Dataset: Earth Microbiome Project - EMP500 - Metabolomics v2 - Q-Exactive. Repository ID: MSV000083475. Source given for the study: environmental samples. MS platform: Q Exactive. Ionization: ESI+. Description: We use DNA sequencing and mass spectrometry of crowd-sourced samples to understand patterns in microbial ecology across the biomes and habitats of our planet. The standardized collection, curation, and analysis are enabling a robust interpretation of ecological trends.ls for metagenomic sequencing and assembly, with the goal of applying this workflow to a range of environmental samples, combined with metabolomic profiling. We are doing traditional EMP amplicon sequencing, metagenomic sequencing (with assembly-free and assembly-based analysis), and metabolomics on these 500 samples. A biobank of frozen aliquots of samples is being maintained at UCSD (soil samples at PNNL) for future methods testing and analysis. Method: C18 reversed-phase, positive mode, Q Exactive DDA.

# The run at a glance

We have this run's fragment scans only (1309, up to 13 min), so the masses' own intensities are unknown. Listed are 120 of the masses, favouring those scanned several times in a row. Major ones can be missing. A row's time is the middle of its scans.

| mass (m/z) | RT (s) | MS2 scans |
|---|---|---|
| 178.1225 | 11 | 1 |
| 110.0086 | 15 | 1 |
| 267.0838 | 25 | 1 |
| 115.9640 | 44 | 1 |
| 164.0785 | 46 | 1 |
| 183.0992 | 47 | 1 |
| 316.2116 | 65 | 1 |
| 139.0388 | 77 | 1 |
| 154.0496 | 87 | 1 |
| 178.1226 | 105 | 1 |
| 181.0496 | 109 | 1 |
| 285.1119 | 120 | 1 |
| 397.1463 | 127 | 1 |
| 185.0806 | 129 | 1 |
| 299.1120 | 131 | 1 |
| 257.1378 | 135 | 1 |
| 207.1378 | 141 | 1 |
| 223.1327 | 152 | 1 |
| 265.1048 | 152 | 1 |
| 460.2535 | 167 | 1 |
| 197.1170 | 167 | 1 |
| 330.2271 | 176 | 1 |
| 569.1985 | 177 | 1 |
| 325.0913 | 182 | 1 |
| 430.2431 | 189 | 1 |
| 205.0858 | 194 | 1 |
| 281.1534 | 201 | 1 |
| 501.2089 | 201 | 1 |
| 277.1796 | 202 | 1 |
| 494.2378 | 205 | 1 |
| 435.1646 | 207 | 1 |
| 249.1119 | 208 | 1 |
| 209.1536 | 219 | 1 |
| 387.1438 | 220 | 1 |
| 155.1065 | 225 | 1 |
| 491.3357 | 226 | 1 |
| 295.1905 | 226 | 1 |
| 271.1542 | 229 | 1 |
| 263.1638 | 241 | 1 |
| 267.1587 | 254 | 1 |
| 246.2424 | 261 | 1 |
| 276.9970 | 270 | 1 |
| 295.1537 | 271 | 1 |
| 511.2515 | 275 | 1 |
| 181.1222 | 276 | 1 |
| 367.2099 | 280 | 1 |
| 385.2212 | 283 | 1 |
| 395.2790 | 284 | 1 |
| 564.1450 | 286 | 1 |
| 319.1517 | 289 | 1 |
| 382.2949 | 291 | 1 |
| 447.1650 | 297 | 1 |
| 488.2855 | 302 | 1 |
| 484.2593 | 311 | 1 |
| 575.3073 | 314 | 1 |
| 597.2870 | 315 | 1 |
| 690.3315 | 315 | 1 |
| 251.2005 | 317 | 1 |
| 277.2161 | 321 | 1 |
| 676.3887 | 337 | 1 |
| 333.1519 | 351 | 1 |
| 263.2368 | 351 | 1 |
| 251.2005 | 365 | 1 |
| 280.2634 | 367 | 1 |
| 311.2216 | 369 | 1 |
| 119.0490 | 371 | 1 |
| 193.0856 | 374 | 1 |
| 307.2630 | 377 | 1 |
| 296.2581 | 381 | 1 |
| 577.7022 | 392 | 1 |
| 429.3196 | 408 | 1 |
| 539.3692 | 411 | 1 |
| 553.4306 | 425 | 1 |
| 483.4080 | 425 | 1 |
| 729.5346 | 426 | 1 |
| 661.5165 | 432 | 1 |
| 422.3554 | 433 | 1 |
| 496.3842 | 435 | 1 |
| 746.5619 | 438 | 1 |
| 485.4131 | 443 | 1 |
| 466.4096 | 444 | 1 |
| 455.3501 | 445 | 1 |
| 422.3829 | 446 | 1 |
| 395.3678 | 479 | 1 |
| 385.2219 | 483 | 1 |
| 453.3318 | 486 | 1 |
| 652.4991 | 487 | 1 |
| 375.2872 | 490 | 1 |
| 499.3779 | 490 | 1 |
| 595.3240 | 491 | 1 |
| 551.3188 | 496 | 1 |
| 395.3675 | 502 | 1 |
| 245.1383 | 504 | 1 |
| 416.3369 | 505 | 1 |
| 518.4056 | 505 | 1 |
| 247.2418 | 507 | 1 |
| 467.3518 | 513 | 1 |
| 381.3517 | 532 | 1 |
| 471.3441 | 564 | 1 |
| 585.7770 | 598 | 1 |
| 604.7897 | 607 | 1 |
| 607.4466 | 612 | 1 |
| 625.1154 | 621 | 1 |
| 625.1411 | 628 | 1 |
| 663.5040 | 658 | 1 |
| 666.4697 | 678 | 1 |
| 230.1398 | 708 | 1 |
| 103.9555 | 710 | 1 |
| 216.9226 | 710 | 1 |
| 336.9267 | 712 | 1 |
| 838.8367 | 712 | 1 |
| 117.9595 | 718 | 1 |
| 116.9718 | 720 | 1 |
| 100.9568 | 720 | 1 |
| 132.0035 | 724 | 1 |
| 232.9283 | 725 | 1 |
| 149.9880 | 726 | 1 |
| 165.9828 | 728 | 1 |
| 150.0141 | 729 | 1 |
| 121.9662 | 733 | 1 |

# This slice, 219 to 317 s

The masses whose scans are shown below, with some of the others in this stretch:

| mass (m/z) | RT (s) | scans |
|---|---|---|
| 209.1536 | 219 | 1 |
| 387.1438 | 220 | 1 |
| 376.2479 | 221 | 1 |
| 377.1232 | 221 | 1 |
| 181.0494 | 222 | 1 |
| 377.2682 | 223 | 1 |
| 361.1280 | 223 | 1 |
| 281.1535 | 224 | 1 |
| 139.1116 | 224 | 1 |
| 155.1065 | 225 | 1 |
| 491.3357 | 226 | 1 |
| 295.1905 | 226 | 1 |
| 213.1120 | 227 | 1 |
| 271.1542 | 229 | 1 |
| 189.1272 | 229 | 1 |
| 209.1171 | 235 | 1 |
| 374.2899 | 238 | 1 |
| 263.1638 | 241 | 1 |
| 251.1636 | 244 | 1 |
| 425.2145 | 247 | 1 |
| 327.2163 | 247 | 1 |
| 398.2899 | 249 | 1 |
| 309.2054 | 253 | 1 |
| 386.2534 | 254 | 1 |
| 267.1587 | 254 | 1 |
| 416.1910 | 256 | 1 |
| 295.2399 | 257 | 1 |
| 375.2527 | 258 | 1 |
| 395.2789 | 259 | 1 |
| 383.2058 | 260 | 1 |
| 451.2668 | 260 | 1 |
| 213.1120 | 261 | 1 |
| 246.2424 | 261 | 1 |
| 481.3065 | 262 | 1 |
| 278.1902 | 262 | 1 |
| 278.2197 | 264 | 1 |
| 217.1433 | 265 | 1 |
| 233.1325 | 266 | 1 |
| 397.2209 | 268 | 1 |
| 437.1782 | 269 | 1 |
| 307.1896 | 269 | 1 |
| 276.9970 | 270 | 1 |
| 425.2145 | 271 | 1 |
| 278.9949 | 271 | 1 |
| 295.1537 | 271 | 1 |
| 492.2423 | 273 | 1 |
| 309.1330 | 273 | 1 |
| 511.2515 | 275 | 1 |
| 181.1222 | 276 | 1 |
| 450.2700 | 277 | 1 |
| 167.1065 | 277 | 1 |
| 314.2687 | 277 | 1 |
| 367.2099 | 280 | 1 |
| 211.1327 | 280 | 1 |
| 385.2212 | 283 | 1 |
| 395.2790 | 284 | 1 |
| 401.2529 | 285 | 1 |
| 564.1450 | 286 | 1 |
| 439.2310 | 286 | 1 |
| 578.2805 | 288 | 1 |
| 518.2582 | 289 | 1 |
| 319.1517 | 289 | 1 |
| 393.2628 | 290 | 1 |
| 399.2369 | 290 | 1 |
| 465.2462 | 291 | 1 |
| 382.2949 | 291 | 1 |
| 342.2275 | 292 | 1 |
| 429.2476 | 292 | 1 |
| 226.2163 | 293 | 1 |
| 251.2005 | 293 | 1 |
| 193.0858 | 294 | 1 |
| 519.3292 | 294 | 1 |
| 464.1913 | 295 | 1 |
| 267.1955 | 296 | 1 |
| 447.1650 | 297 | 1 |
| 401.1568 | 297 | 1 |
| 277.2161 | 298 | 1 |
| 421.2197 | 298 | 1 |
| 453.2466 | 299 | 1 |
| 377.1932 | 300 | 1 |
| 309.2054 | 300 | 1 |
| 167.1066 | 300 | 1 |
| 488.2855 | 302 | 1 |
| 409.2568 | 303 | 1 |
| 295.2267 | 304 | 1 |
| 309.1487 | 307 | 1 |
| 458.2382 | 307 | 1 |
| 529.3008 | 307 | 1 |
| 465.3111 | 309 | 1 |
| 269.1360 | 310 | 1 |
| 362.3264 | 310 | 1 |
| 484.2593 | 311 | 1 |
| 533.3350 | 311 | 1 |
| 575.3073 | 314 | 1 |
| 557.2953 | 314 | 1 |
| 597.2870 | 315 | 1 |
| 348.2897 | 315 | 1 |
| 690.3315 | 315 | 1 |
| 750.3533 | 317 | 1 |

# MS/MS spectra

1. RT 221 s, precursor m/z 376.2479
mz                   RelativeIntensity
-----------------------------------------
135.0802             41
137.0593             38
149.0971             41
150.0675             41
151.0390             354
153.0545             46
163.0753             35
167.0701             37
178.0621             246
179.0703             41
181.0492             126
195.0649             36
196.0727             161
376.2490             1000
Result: Ion formula probably C22H34NO4+. (p = 0.78).
Peak assignments: 376.2490: C22H34NO4+ (precursor) | 196.0727: C10H12O4+• | 195.0649: C10H11O4+ | 181.0492: C9H9O4+ | 179.0703: C10H11O3+ | 178.0621: C10H10O3+• | 167.0701: C9H11O3+ | 163.0753: C10H11O2+ | 153.0545: C8H9O3+ | 151.0390: C8H7O3+ | 150.0675: C9H10O2+• | 137.0593: C8H9O2+ | 135.0802: C9H11O+

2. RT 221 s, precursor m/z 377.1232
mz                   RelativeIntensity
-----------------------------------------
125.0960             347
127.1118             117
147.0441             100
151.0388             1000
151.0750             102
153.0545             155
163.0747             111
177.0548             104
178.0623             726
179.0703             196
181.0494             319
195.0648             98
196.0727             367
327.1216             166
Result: Likely formula C19H20O8 ([M+H]+, ion C19H21O8+). (p = 0.84).
Peak assignments: 196.0727: C10H12O4+• | 195.0648: C10H11O4+ | 181.0494: C9H9O4+ | 179.0703: C10H11O3+ | 178.0623: C10H10O3+• | 177.0548: C10H9O3+ | 163.0747: C10H11O2+ | 153.0545: C8H9O3+ | 151.0750: C9H11O2+ | 151.0388: C8H7O3+ | 147.0441: C9H7O2+ | 127.1118: C8H15O+ | 125.0960: C8H13O+

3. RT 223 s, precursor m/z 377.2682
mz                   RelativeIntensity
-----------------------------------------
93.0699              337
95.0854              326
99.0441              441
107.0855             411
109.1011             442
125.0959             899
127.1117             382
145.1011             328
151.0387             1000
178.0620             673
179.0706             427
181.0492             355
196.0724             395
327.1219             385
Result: The ion is C23H37O4+. (p = 1.00).
Peak assignments: 196.0724: C10H12O4+• | 181.0492: C9H9O4+ | 179.0706: C10H11O3+ | 178.0620: C10H10O3+• | 151.0387: C8H7O3+ | 145.1011: C11H13+ | 127.1117: C8H15O+ | 125.0959: C8H13O+ | 109.1011: C8H13+ | 107.0855: C8H11+ | 99.0441: C5H7O2+ | 95.0854: C7H11+ | 93.0699: C7H9+

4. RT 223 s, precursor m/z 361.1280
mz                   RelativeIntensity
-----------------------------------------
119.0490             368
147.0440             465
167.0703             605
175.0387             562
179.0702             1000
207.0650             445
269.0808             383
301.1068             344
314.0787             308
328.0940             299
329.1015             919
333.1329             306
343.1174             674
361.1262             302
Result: The ion is C19H21O7+. (p = 1.00).
Peak assignments: 361.1262: C19H21O7+ (precursor) | 343.1174: C19H19O6+ (H2O lost) | 333.1329: C18H21O6+ (CO lost) | 329.1015: C18H17O6+ (CH4O lost) | 328.0940: C18H16O6+• | 314.0787: C17H14O6+• | 301.1068: C17H17O5+ (C2H4O2 lost) | 269.0808: C16H13O4+ (C3H8O3 lost) | 207.0650: C11H11O4+ | 179.0702: C10H11O3+ | 175.0387: C10H7O3+ | 167.0703: C9H11O3+ | 147.0440: C9H7O2+ | 119.0490: C8H7O+

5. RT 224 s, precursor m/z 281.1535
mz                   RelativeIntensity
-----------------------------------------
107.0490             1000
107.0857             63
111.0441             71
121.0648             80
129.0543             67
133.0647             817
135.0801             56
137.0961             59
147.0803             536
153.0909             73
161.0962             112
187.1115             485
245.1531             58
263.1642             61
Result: The ion is C19H21O2+. (p = 0.98).
Peak assignments: 187.1115: C13H15O+ (C6H6O lost) | 161.0962: C11H13O+ | 153.0909: C9H13O2+ | 147.0803: C10H11O+ | 137.0961: C9H13O+ | 135.0801: C9H11O+ | 133.0647: C9H9O+ | 121.0648: C8H9O+ | 111.0441: C6H7O2+ | 107.0857: C8H11+ | 107.0490: C7H7O+

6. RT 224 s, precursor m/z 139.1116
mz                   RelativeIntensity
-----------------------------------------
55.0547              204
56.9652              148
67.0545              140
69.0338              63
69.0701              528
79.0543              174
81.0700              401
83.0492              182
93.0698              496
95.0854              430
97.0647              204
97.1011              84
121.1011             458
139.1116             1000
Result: The ion is C9H15O+. (p = 1.00).
Peak assignments: 139.1116: C9H15O+ (precursor) | 121.1011: C9H13+ (H2O lost) | 97.1011: C7H13+ (C2H2O lost) | 97.0647: C6H9O+ (C3H6 lost) | 95.0854: C7H11+ (C2H4O lost) | 93.0698: C7H9+ (C2H6O lost) | 83.0492: C5H7O+ (C4H8 lost) | 81.0700: C6H9+ (C3H6O lost) | 79.0543: C6H7+ (C3H8O lost) | 69.0701: C5H9+ (C4H6O lost) | 69.0338: C4H5O+ (C5H10 lost) | 67.0545: C5H7+ (C4H8O lost) | 55.0547: C4H7+ (C5H8O lost)

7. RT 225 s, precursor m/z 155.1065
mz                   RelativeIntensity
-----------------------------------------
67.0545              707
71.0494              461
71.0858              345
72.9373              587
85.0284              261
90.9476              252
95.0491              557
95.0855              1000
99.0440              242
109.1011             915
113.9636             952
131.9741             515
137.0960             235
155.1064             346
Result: The ion is C9H15O2+. (p = 1.00).
Peak assignments: 155.1064: C9H15O2+ (precursor) | 137.0960: C9H13O+ (H2O lost) | 109.1011: C8H13+ (CH2O2 lost) | 99.0440: C5H7O2+ (C4H8 lost) | 95.0855: C7H11+ (C2H4O2 lost) | 95.0491: C6H7O+ (C3H8O lost) | 85.0284: C4H5O2+ (C5H10 lost) | 71.0858: C5H11+ (C4H4O2 lost) | 71.0494: C4H7O+ (C5H8O lost) | 67.0545: C5H7+ (C4H8O2 lost)
Ranked candidates: 5-pentyl-3H-furan-2-one, CCCCCC1=CCC(=O)O1 as [M+H]+ (0.10) | 4-oxononanoic acid, CCCCCC(=O)CCC(=O)O as [M+H-H2O]+ (0.06) | other (0.84)

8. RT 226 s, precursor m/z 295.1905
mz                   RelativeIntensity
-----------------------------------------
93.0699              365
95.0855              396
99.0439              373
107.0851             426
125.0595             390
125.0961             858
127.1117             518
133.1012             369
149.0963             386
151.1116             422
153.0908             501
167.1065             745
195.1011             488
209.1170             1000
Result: The ion is C17H27O4+. (p = 0.97).
Peak assignments: 209.1170: C12H17O3+ (C5H10O lost) | 195.1011: C11H15O3+ | 167.1065: C10H15O2+ | 153.0908: C9H13O2+ | 151.1116: C10H15O+ | 149.0963: C10H13O+ | 133.1012: C10H13+ | 127.1117: C8H15O+ | 125.0961: C8H13O+ | 125.0595: C7H9O2+ | 107.0851: C8H11+ | 99.0439: C5H7O2+ | 95.0855: C7H11+ | 93.0699: C7H9+

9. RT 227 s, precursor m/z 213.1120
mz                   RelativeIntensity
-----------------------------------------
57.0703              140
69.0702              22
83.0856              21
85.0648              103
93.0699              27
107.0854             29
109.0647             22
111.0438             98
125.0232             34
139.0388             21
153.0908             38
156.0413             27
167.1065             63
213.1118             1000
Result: Likely formula C11H16O4 ([M+H]+, ion C11H17O4+). (p = 0.98). Class: Pyrans.
Peak assignments: 213.1118: C11H17O4+ (precursor) | 167.1065: C10H15O2+ (CH2O2 lost) | 156.0413: C7H8O4+• | 153.0908: C9H13O2+ (C2H4O2 lost) | 139.0388: C7H7O3+ (C4H10O lost) | 125.0232: C6H5O3+ (C5H12O lost) | 111.0438: C6H7O2+ | 109.0647: C7H9O+ | 107.0854: C8H11+ | 93.0699: C7H9+ | 85.0648: C5H9O+ | 83.0856: C6H11+ | 69.0702: C5H9+ | 57.0703: C4H9+
Ranked candidates for C11H16O4 [M+H]+: CCCCC(O)c1cc(OC)cc(=O)o1 (0.45) | other (0.55)

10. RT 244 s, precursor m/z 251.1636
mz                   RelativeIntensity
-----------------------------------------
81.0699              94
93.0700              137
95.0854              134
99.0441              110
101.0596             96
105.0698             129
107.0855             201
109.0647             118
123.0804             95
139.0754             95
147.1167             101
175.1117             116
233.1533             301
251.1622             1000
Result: Level 3: related to the [M+H-2H2O]+ ion of Dihydroartemisinin, CC1CCC2C(C)C(O)OC3OC4(C)CCC1C32OO4, with +H2 (+2.0157 Da). That gives C15H23O3+. Treat the relationship as a lead only.
Peak assignments: 251.1622: C15H23O3+ (precursor) | 233.1533: C15H21O2+ (H2O lost) | 175.1117: C12H15O+ (C3H8O2 lost) | 147.1167: C11H15+ | 139.0754: C8H11O2+ | 123.0804: C8H11O+ | 109.0647: C7H9O+ | 107.0855: C8H11+ | 105.0698: C8H9+ | 95.0854: C7H11+ | 93.0700: C7H9+ | 81.0699: C6H9+

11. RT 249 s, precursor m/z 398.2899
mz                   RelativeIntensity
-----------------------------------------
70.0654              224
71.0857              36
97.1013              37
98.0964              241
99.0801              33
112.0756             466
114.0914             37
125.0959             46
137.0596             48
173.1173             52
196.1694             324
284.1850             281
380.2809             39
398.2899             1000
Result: Ion formula probably C22H40NO5+. (p = 0.81).
Peak assignments: 398.2899: C22H40NO5+ (precursor) | 284.1850: C15H26NO4+ | 196.1694: C12H22NO+ | 173.1173: C9H17O3+ | 137.0596: C8H9O2+ | 125.0959: C8H13O+ | 114.0914: C6H12NO+ | 112.0756: C6H10NO+ | 99.0801: C6H11O+ | 98.0964: C6H12N+ | 97.1013: C7H13+ | 71.0857: C5H11+ | 70.0654: C4H8N+

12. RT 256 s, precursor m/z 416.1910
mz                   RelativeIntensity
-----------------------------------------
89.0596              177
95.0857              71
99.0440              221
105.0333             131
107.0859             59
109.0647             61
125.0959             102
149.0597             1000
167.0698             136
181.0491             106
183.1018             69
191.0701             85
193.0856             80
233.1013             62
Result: Likely formula C19H26O9 ([M+NH4]+, ion C19H30NO9+). (p = 0.91). Class: Benzene and substituted derivatives.
Peak assignments: 233.1013: C10H17O6+ | 193.0856: C11H13O3+ | 191.0701: C11H11O3+ | 183.1018: C10H15O3+ | 181.0491: C9H9O4+ | 167.0698: C9H11O3+ | 149.0597: C9H9O2+ | 125.0959: C8H13O+ | 109.0647: C7H9O+ | 107.0859: C8H11+ | 105.0333: C7H5O+ | 99.0440: C5H7O2+ | 95.0857: C7H11+ | 89.0596: C4H9O2+
Ranked candidates for C19H26O9 [M+NH4]+: O=C(CCC(=O)OCCOCCOC(=O)c1ccccc1)OCCOCCO (in silico) (0.11) | other (0.89)

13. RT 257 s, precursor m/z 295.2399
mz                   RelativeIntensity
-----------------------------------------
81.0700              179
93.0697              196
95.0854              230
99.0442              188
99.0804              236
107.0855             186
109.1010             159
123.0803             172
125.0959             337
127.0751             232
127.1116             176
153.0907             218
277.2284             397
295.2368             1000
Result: Precursor loses H2O to 277.2284. Small ions: 127.1116 C8H15O+, 109.1010 C8H13+, 107.0855 C8H11+, 99.0804 C6H11O+, 99.0442 C5H7O2+, 95.0854 C7H11+, 93.0697 C7H9+, 81.0700 C6H9+. No formula scored well. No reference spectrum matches.

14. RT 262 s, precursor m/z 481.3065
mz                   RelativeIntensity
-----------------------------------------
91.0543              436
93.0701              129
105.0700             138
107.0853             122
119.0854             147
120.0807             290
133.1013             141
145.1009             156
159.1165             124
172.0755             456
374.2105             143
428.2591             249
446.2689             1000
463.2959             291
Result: Precursor loses H2O to 463.2959, H2O + NH3 to 446.2689. Candidate ion formulas, none certain: C29H41N2O4+ 0.68. Under C29H41N2O4+: fragment formulas: 463.2959 C29H39N2O3+, 446.2689 C29H36NO3+, 428.2591 C29H34NO2+, 172.0755 C11H10NO+, 159.1165 C12H15+, 145.1009 C11H13+, 133.1013 C10H13+, 120.0807 C8H10N+, 119.0854 C9H11+, 107.0853 C8H11+, 105.0700 C8H9+, 93.0701 C7H9+, 91.0543 C7H7+. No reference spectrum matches.

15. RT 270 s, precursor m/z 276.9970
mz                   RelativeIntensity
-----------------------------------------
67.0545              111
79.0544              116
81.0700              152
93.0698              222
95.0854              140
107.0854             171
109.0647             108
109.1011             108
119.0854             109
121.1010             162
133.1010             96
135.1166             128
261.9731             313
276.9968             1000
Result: Small ions: 67.0545 C5H7+. No formula scored well. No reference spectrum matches.

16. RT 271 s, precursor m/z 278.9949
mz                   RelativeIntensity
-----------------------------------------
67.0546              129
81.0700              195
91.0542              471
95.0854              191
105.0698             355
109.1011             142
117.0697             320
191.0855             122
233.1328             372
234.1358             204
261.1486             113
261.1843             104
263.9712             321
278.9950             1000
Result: Small ions: 67.0546 C5H7+. No formula scored well. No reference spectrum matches.

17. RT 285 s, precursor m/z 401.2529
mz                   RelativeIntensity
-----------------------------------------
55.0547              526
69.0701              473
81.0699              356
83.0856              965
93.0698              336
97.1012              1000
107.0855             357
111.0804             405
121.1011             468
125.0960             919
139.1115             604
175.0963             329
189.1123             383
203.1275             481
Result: Likely formula C21H36O7 ([M+H]+, ion C21H37O7+). (p = 0.77).
Peak assignments: 203.1275: C10H19O4+ | 189.1123: C9H17O4+ | 175.0963: C8H15O4+ | 139.1115: C9H15O+ | 125.0960: C8H13O+ | 121.1011: C9H13+ | 111.0804: C7H11O+ | 107.0855: C8H11+ | 97.1012: C7H13+ | 93.0698: C7H9+ | 83.0856: C6H11+ | 81.0699: C6H9+ | 69.0701: C5H9+ | 55.0547: C4H7+
Ranked candidates for C21H36O7 [M+H]+: Bonactin, CCC(O)CC1CCC(C(C)C(=O)OC(C)CC2CCC(C(C)C(=O)O)O2)O1 (0.10) | other (0.90)

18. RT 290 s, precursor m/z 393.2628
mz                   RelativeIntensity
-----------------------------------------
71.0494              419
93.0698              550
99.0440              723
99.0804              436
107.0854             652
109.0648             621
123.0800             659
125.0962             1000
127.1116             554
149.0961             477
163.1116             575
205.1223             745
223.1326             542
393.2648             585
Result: The ion is C23H37O5+. (p = 0.98).
Peak assignments: 393.2648: C23H37O5+ (precursor) | 223.1326: C13H19O3+ | 205.1223: C13H17O2+ | 163.1116: C11H15O+ | 149.0961: C10H13O+ | 127.1116: C8H15O+ | 125.0962: C8H13O+ | 123.0800: C8H11O+ | 109.0648: C7H9O+ | 107.0854: C8H11+ | 99.0804: C6H11O+ | 99.0440: C5H7O2+ | 93.0698: C7H9+ | 71.0494: C4H7O+

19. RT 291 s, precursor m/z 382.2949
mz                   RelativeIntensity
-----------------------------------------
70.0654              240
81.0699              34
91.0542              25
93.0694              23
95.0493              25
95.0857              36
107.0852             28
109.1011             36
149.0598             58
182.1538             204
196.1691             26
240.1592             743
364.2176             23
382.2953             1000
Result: The ion is C22H40NO4+. (p = 0.98).
Peak assignments: 382.2953: C22H40NO4+ (precursor) | 240.1592: C13H22NO3+ | 182.1538: C11H20NO+ | 149.0598: C9H9O2+ | 109.1011: C8H13+ | 95.0857: C7H11+ | 81.0699: C6H9+ | 70.0654: C4H8N+

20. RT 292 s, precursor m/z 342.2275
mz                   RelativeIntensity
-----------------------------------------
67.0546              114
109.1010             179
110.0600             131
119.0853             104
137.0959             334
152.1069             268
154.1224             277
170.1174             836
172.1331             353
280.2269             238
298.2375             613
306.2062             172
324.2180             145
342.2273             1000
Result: The ion is C18H32NO5+. (p = 0.99).
Peak assignments: 342.2273: C18H32NO5+ (precursor) | 306.2062: C18H28NO3+ (2 H2O lost) | 298.2375: C17H32NO3+ (CO2 lost) | 280.2269: C17H30NO2+ (CH2O3 lost) | 172.1331: C9H18NO2+ | 170.1174: C9H16NO2+ | 154.1224: C9H16NO+ | 152.1069: C9H14NO+ | 137.0959: C9H13O+ | 119.0853: C9H11+ | 110.0600: C6H8NO+ | 109.1010: C8H13+ | 67.0546: C5H7+

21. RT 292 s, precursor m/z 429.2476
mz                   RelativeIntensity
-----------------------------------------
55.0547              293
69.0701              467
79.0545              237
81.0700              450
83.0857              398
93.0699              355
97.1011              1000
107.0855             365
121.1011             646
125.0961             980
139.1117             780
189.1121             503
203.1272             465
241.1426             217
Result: The ion is C22H37O8+. (p = 0.98).
Peak assignments: 241.1426: C13H21O4+ | 203.1272: C10H19O4+ | 189.1121: C9H17O4+ | 139.1117: C9H15O+ | 125.0961: C8H13O+ | 121.1011: C9H13+ | 107.0855: C8H11+ | 97.1011: C7H13+ | 93.0699: C7H9+ | 83.0857: C6H11+ | 81.0700: C6H9+ | 79.0545: C6H7+ | 69.0701: C5H9+ | 55.0547: C4H7+

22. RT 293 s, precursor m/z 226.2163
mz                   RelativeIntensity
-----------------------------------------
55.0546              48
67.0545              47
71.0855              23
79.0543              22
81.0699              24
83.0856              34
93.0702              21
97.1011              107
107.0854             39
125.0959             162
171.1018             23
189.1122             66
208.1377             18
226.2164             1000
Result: The ion is C14H28NO+. (p = 0.97).
Peak assignments: 226.2164: C14H28NO+ (precursor) | 125.0959: C8H13O+ | 107.0854: C8H11+ | 97.1011: C7H13+ | 93.0702: C7H9+ | 83.0856: C6H11+ | 81.0699: C6H9+ | 79.0543: C6H7+ | 71.0855: C5H11+ | 67.0545: C5H7+ | 55.0546: C4H7+

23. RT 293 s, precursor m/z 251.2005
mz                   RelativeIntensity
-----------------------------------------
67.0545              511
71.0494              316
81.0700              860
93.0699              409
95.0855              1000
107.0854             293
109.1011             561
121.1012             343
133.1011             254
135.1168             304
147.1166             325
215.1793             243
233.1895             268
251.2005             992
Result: The ion is C16H27O2+. (p = 1.00).
Peak assignments: 251.2005: C16H27O2+ (precursor) | 233.1895: C16H25O+ (H2O lost) | 215.1793: C16H23+ (2 H2O lost) | 147.1166: C11H15+ | 135.1168: C10H15+ | 133.1011: C10H13+ | 121.1012: C9H13+ | 109.1011: C8H13+ | 107.0854: C8H11+ | 95.0855: C7H11+ | 93.0699: C7H9+ | 81.0700: C6H9+ | 71.0494: C4H7O+ | 67.0545: C5H7+

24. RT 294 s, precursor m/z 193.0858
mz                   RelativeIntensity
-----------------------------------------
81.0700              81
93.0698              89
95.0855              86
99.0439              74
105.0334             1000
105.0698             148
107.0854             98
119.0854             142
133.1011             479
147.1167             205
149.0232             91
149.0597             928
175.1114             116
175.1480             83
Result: The ion is C11H13O3+. (p = 0.99).
Peak assignments: 149.0597: C9H9O2+ (C2H4O lost) | 149.0232: C8H5O3+ (C3H8 lost) | 119.0854: C9H11+ (C2H2O3 lost) | 107.0854: C8H11+ (C3H2O3 lost) | 105.0698: C8H9+ (C3H4O3 lost) | 105.0334: C7H5O+ (C4H8O2 lost) | 99.0439: C5H7O2+ (C6H6O lost) | 95.0855: C7H11+ (C4H2O3 lost) | 93.0698: C7H9+ | 81.0700: C6H9+

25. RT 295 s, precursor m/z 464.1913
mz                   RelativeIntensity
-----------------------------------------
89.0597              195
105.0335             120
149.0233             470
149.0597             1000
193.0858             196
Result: Likely formula C23H26O9 ([M+NH4]+, ion C23H30NO9+). (p = 0.99).
Peak assignments: 193.0858: C11H13O3+ | 149.0597: C9H9O2+ | 149.0233: C8H5O3+ | 105.0335: C7H5O+ | 89.0597: C4H9O2+
Ranked candidates for C23H26O9 [M+NH4]+: O=C(OCCOCCOC(=O)c1ccccc1C(=O)OCCOCCO)c1ccccc1 (in silico) (0.23) | other (0.77)

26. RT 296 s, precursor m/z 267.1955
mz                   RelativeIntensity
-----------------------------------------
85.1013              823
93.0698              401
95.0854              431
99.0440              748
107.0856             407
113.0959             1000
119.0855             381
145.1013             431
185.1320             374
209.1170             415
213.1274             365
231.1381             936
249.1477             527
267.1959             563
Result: The ion is C16H27O3+. (p = 0.99).
Peak assignments: 267.1959: C16H27O3+ (precursor) | 209.1170: C12H17O3+ (C4H10 lost) | 185.1320: C14H17+ | 145.1013: C11H13+ | 119.0855: C9H11+ | 113.0959: C7H13O+ | 107.0856: C8H11+ | 99.0440: C5H7O2+ | 95.0854: C7H11+ | 93.0698: C7H9+ | 85.1013: C6H13+

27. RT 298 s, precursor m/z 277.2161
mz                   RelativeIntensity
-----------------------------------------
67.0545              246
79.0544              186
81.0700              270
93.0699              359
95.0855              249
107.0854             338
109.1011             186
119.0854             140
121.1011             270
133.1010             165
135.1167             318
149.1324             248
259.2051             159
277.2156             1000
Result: The ion is C18H29O2+. (p = 1.00).
Peak assignments: 277.2156: C18H29O2+ (precursor) | 259.2051: C18H27O+ (H2O lost) | 149.1324: C11H17+ | 135.1167: C10H15+ | 133.1010: C10H13+ | 121.1011: C9H13+ | 119.0854: C9H11+ | 109.1011: C8H13+ | 107.0854: C8H11+ | 95.0855: C7H11+ | 93.0699: C7H9+ | 81.0700: C6H9+ | 79.0544: C6H7+ | 67.0545: C5H7+

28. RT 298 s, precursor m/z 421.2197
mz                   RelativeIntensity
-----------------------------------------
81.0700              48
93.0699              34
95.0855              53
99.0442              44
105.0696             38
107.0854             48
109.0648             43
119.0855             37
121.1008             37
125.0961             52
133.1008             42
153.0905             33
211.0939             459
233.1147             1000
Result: Likely formula C21H34O7 ([M+Na]+, ion C21H34NaO7+). (p = 0.93).
Peak assignments: 233.1147: C12H18NaO3+ | 211.0939: C9H16NaO4+ | 133.1008: C10H13+ | 125.0961: C8H13O+ | 109.0648: C7H9O+ | 107.0854: C8H11+ | 99.0442: C5H7O2+ | 95.0855: C7H11+ | 81.0700: C6H9+

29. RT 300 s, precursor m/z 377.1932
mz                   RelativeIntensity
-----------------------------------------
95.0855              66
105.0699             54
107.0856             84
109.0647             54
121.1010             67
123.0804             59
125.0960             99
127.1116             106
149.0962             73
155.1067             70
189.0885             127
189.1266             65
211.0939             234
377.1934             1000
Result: The ion is C19H30NaO6+. This ion alone may not settle the call. (p = 0.97).
Peak assignments: 377.1934: C19H30NaO6+ (precursor) | 211.0939: C9H16NaO4+ | 189.1266: C13H17O+ | 189.0885: C10H14NaO2+ | 155.1067: C9H15O2+ | 149.0962: C10H13O+ | 127.1116: C8H15O+ | 125.0960: C8H13O+ | 123.0804: C8H11O+ | 121.1010: C9H13+ | 109.0647: C7H9O+ | 107.0856: C8H11+ | 105.0699: C8H9+ | 95.0855: C7H11+

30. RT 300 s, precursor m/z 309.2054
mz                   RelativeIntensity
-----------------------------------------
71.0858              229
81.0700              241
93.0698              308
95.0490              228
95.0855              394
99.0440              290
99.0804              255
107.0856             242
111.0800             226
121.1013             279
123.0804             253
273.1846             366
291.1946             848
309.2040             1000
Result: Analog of FA 18:3;O; mass difference +13.9793, +O -H2. Formula C18H28O4, [M+H]+. Treat the relationship as a lead only.
Peak assignments: 309.2040: C18H29O4+ (precursor) | 291.1946: C18H27O3+ (H2O lost) | 273.1846: C18H25O2+ (2 H2O lost) | 123.0804: C8H11O+ | 121.1013: C9H13+ | 111.0800: C7H11O+ | 107.0856: C8H11+ | 99.0804: C6H11O+ | 95.0855: C7H11+ | 95.0490: C6H7O+ | 93.0698: C7H9+ | 81.0700: C6H9+ | 71.0858: C5H11+

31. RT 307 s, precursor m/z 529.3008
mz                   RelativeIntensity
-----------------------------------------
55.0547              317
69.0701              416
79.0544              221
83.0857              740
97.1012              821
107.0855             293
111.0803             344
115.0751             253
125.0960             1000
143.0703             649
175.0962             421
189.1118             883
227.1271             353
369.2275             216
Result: Ion formula probably C27H45O10+. This ion alone may not settle the call. (p = 0.78).
Peak assignments: 369.2275: C20H33O6+ | 227.1271: C12H19O4+ | 189.1118: C9H17O4+ | 175.0962: C8H15O4+ | 143.0703: C7H11O3+ | 125.0960: C8H13O+ | 115.0751: C6H11O2+ | 111.0803: C7H11O+ | 107.0855: C8H11+ | 97.1012: C7H13+ | 83.0857: C6H11+ | 79.0544: C6H7+ | 69.0701: C5H9+ | 55.0547: C4H7+

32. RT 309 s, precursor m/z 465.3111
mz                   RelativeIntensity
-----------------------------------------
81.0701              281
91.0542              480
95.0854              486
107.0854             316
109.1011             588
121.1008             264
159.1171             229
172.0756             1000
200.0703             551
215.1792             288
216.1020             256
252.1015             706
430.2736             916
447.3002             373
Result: Ion formula probably C29H41N2O3+. (p = 0.80).
Peak assignments: 447.3002: C29H39N2O2+ (H2O lost) | 430.2736: C29H36NO2+ (H2O + NH3 lost) | 252.1015: C16H14NO2+ | 216.1020: C13H14NO2+ | 215.1792: C16H23+ | 200.0703: C12H10NO2+ | 172.0756: C11H10NO+ | 159.1171: C12H15+ | 121.1008: C9H13+ | 109.1011: C8H13+ | 107.0854: C8H11+ | 95.0854: C7H11+ | 91.0542: C7H7+ | 81.0701: C6H9+

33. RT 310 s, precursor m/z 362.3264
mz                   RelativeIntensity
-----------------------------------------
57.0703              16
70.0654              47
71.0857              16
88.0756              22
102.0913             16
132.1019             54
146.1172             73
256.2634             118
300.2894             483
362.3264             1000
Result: The ion is C20H44NO4+. (p = 1.00).
Peak assignments: 362.3264: C20H44NO4+ (precursor) | 300.2894: C18H38NO2+ (C2H6O2 lost) | 256.2634: C16H34NO+ | 146.1172: C7H16NO2+ | 132.1019: C6H14NO2+ | 88.0756: C4H10NO+ | 70.0654: C4H8N+

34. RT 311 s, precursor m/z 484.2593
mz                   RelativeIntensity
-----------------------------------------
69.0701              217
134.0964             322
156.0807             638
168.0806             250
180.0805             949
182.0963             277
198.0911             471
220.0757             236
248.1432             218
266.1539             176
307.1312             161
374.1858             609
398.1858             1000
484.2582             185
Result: Likely formula C30H33N3O3 ([M+H]+, ion C30H34N3O3+). (p = 0.80).
Peak assignments: 484.2582: C30H34N3O3+ (precursor) | 398.1858: C25H24N3O2+ (C5H10O lost) | 374.1858: C23H24N3O2+ | 307.1312: C18H17N3O2+• | 266.1539: C18H20NO+ | 248.1432: C18H18N+ | 220.0757: C15H10NO+ | 198.0911: C13H12NO+ | 182.0963: C13H12N+ | 180.0805: C13H10N+ | 168.0806: C12H10N+ | 156.0807: C11H10N+ | 134.0964: C9H12N+ | 69.0701: C5H9+

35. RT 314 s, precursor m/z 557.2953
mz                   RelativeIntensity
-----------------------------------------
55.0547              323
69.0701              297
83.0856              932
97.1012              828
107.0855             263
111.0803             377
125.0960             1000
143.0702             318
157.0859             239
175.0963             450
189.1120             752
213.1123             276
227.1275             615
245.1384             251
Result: The ion is C28H45O11+. (p = 0.95).
Peak assignments: 245.1384: C12H21O5+ | 227.1275: C12H19O4+ | 213.1123: C11H17O4+ | 189.1120: C9H17O4+ | 175.0963: C8H15O4+ | 157.0859: C8H13O3+ | 143.0702: C7H11O3+ | 125.0960: C8H13O+ | 111.0803: C7H11O+ | 107.0855: C8H11+ | 97.1012: C7H13+ | 83.0856: C6H11+ | 69.0701: C5H9+ | 55.0547: C4H7+

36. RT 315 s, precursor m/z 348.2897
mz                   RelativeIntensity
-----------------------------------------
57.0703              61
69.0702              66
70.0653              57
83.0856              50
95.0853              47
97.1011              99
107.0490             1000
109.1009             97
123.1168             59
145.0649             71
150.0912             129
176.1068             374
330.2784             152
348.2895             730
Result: Level 3: related to the [M+H]+ ion of 4-[(E)-3-Hydroxy-8,10-dimethyl-2-(methylamino)dodec-6-enyl]phenol, CCC(C)CC(C)C=CCCC(O)C(Cc1ccc(O)cc1)NC, with +CH2 (+14.0157 Da). Formula C22H37NO2, [M+H]+. Reads as one more CH2 (methylated form or homolog). The scaffold is a hypothesis.
Peak assignments: 348.2895: C22H38NO2+ (precursor) | 330.2784: C22H36NO+ (H2O lost) | 176.1068: C11H14NO+ | 150.0912: C9H12NO+ | 145.0649: C10H9O+ | 123.1168: C9H15+ | 109.1009: C8H13+ | 107.0490: C7H7O+ | 97.1011: C7H13+ | 95.0853: C7H11+ | 83.0856: C6H11+ | 70.0653: C4H8N+ | 69.0702: C5H9+ | 57.0703: C4H9+

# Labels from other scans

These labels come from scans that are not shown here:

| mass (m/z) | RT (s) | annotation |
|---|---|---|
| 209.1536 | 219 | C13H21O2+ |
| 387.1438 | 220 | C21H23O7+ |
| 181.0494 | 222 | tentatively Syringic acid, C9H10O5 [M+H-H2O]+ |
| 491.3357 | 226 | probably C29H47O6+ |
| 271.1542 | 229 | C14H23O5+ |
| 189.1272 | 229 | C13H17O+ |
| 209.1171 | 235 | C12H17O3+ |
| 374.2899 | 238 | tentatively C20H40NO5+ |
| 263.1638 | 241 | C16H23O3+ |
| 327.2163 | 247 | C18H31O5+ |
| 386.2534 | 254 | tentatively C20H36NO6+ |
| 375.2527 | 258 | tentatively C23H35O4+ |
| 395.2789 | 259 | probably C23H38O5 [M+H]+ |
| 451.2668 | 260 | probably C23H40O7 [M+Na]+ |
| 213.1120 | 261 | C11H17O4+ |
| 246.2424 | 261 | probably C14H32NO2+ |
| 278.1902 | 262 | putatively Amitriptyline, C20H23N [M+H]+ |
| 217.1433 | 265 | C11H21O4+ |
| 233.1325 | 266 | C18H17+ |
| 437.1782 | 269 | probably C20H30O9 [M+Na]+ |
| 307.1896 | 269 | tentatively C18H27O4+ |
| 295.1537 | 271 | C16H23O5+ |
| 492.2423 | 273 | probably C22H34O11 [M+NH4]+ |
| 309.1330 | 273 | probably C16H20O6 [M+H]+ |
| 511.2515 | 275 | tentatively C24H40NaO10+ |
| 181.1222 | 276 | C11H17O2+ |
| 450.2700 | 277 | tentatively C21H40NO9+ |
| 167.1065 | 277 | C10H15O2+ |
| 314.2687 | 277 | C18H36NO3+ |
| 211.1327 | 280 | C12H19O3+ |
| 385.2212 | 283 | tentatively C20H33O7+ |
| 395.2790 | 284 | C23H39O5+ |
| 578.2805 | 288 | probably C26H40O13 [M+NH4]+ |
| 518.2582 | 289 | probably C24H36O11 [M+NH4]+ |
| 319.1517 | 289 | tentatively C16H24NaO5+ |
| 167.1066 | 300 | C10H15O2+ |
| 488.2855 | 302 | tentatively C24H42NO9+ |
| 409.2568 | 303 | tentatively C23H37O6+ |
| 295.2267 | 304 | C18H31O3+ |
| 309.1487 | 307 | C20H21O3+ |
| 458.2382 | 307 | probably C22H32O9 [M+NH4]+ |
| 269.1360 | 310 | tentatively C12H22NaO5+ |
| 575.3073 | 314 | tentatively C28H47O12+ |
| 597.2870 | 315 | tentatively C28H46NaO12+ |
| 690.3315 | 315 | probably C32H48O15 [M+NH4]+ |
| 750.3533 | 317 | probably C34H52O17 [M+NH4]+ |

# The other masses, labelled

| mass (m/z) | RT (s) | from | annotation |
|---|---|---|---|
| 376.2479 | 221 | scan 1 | tentatively C22H34NO4+ |
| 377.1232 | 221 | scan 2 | probably C19H20O8 [M+H]+ |
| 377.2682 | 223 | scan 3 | C23H37O4+ |
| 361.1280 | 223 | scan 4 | C19H21O7+ |
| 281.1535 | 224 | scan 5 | C19H21O2+ |
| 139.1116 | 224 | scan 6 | C9H15O+ |
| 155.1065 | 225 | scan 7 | C9H15O2+ |
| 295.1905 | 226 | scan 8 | C17H27O4+ |
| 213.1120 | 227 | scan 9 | probably C11H16O4 [M+H]+ |
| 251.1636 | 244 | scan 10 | C15H23O3+ |
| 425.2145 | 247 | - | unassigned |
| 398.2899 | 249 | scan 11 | tentatively C22H40NO5+ |
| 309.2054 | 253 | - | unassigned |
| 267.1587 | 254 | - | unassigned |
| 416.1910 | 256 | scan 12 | probably C19H26O9 [M+NH4]+ |
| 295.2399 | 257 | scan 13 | unassigned |
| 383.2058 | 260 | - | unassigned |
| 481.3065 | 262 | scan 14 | unassigned |
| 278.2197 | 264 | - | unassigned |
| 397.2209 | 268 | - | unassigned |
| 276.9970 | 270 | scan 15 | unassigned |
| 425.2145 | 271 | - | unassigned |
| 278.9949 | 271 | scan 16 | unassigned |
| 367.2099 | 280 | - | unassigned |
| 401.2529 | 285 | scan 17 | probably C21H36O7 [M+H]+ |
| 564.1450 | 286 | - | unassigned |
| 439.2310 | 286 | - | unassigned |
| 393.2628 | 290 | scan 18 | C23H37O5+ |
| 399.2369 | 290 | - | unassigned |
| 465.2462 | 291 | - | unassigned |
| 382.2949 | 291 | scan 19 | C22H40NO4+ |
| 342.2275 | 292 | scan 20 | C18H32NO5+ |
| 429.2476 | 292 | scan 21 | C22H37O8+ |
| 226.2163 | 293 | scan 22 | C14H28NO+ |
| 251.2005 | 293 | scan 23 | C16H27O2+ |
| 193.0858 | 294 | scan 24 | C11H13O3+ |
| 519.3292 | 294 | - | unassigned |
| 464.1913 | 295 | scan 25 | probably C23H26O9 [M+NH4]+ |
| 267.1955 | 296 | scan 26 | C16H27O3+ |
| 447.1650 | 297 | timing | probably [M+H]+ of the molecule that gives 464.1913 (C23H26O9) |
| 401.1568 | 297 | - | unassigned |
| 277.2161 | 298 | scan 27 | C18H29O2+ |
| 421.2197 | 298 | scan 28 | probably C21H34O7 [M+Na]+ |
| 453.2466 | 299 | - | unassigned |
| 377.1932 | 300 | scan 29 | probably C19H30NaO6+ |
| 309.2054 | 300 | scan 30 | probably C18H28O4 [M+H]+ |
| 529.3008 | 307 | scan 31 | tentatively C27H45O10+ |
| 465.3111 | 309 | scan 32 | tentatively C29H41N2O3+ |
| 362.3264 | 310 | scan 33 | C20H44NO4+ |
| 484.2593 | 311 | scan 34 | probably C30H33N3O3 [M+H]+ |
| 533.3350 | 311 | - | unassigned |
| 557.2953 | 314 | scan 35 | C28H45O11+ |
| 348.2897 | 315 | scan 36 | probably C22H37NO2 [M+H]+ |

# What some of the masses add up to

- At 295 s, 2 masses probably come from one molecule, C23H26O9: 464.1913 [M+NH4]+ and 447.1650 [M+H]+.